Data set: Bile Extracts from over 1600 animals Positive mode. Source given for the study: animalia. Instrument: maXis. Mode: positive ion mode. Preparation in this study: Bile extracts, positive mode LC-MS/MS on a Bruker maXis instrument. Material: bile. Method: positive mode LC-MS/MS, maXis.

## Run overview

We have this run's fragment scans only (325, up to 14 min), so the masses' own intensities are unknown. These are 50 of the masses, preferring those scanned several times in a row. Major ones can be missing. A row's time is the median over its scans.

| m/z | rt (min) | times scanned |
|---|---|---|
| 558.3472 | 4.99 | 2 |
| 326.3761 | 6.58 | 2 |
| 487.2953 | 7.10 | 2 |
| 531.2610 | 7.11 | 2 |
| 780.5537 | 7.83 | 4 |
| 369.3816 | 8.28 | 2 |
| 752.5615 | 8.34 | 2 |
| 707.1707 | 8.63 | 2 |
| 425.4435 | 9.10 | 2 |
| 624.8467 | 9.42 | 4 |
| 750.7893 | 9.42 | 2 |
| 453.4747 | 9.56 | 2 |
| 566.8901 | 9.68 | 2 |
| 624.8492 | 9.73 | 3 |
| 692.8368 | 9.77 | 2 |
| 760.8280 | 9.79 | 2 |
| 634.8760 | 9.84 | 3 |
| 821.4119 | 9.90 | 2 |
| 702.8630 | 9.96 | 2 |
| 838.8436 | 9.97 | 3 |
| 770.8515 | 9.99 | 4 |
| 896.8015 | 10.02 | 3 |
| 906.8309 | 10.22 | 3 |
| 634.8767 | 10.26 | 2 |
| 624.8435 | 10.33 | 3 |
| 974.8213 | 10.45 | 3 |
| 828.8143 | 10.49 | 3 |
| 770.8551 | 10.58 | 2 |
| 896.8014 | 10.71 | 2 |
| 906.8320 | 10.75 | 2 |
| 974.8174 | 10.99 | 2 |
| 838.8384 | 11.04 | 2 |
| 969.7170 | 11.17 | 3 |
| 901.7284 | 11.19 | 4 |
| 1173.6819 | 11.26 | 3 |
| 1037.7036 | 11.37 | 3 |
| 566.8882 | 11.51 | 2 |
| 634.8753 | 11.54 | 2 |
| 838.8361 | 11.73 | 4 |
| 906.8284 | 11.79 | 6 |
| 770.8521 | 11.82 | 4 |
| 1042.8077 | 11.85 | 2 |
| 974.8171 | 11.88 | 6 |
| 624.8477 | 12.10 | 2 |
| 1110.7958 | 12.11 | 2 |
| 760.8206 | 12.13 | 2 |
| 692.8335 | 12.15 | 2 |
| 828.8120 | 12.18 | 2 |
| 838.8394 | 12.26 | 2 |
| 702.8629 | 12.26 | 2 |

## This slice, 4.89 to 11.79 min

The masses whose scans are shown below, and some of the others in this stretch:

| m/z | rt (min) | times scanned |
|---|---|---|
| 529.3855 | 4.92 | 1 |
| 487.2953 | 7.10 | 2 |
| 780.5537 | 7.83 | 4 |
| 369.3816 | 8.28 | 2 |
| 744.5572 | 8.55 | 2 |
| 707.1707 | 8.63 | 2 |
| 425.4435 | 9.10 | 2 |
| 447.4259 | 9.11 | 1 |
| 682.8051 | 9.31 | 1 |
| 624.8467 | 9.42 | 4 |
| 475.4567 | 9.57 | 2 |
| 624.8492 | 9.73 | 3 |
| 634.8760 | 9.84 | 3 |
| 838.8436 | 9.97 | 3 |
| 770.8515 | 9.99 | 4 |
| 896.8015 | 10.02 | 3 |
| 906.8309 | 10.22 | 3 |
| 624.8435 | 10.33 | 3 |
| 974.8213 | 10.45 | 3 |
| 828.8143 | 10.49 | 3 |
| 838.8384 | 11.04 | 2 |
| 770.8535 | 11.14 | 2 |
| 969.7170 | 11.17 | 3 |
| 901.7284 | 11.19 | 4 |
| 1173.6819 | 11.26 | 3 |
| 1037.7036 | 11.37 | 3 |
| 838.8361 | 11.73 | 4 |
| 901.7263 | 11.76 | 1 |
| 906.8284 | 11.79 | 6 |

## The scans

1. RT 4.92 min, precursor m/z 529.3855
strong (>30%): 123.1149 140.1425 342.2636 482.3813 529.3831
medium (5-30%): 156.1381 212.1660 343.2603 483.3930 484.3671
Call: Best ion formula, uncertain: C28H53N2O7+.
Peaks:
  140.1425: C9H18N+
  156.1381: C9H18NO+
  212.1660: C12H22NO2+
  342.2636: C19H36NO4+ (C9H17NO3 lost)
  343.2603: C18H35N2O4+ (C10H18O3 lost)
  484.3671: C27H50NO6+ (CH3NO lost)
  529.3831: precursor

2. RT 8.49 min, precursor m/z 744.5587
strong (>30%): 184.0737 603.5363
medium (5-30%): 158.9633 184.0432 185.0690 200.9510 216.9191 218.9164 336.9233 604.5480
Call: Best ion formula, uncertain: C41H79NO8P+. Class: Glycerophospholipids. This scan alone may not settle the call.
Peaks:
  603.5363: C39H71O4+ (C2H8NO4P lost)

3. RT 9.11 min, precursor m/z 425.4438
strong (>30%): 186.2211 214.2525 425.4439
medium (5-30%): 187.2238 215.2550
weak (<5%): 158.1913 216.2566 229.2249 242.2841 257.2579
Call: [M+H]+ of C27H56N2O; probably 1-dodecyl-3-tetradecylurea, CCCCCCCCCCCCCCNC(=O)NCCCCCCCCCCCC or a near isomer. Class: Organic carbonic acids and derivatives.
Peaks:
  186.2211: C12H28N+
  214.2525: C14H32N+
  242.2841: C16H36N+ (C11H21NO lost)
  425.4439: precursor

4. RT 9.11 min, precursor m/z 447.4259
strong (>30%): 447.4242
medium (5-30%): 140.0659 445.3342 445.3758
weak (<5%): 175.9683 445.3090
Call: Elutes with scan 3, and the two masses fit one molecule, C27H56N2O, as [M+H]+ there and [M+Na]+ here. So this ion is probably C27H56N2NaO+.

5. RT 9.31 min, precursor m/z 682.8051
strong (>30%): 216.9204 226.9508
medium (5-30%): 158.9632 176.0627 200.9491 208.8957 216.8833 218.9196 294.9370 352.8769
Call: Reads as inorganic or metal-containing ion.

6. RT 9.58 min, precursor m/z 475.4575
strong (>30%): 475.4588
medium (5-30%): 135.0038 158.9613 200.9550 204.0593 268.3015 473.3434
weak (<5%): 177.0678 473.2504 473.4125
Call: Composition C29H60N2NaO+; not identified further. This ion alone may not settle the call.

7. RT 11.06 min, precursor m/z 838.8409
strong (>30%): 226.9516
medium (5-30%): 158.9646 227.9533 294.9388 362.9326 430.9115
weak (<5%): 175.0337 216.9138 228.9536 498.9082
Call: Reads as salt cluster ion.

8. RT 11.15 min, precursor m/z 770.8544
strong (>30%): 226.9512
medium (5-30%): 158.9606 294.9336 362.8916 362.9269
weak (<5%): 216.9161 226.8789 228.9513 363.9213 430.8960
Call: Reads as salt cluster ion.

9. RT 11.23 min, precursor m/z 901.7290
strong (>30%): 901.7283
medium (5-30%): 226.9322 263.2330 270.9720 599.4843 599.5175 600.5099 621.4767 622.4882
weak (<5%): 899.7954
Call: Best ion formula, uncertain: C59H97O6+.

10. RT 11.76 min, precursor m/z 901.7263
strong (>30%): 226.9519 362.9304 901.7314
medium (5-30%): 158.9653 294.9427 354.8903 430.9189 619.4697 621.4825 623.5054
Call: Best ion formula, uncertain: C59H97O6+. Some main peaks are unassigned, so the spectrum may be mixed.

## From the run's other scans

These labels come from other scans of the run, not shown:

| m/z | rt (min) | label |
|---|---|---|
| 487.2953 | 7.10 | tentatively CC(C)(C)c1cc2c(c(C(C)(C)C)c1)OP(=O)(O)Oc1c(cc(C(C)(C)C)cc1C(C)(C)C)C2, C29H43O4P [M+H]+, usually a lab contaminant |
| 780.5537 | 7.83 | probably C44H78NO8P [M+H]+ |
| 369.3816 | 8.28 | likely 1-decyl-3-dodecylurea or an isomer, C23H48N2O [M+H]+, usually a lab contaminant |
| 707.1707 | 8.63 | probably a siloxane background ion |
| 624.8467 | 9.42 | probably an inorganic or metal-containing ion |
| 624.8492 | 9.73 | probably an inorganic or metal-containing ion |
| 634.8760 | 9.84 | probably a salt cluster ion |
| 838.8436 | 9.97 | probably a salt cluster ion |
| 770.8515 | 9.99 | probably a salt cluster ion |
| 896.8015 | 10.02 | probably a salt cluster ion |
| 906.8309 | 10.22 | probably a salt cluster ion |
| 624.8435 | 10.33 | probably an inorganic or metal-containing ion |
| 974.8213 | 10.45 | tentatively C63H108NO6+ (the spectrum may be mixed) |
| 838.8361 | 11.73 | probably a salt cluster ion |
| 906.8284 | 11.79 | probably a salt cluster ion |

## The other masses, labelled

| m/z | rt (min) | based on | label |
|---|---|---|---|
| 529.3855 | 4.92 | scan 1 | tentatively C28H53N2O7+ |
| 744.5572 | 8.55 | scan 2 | tentatively C41H79NO8P+ |
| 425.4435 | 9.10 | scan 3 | likely 1-dodecyl-3-tetradecylurea or an isomer, C27H56N2O [M+H]+, usually a lab contaminant |
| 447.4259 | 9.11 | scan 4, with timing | probably [M+Na]+ of the molecule that gives 425.4435 (likely 1-dodecyl-3-tetradecylurea or an isomer), usually a lab contaminant |
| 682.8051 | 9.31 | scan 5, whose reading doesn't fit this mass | unknown |
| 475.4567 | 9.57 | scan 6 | probably C29H60N2NaO+ |
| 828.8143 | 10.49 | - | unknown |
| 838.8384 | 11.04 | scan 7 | probably a salt cluster ion |
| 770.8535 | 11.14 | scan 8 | probably a salt cluster ion |
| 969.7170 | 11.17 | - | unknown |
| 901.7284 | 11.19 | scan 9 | tentatively C59H97O6+ |
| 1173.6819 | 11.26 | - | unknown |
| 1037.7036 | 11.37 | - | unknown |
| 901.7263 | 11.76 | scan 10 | tentatively C59H97O6+ (the spectrum may be mixed) |

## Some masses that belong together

- At 9.10 min, 2 masses probably come from one molecule, likely 1-dodecyl-3-tetradecylurea or an isomer (C27H56N2O), usually a lab contaminant: 425.4435 [M+H]+ and 447.4259 [M+Na]+.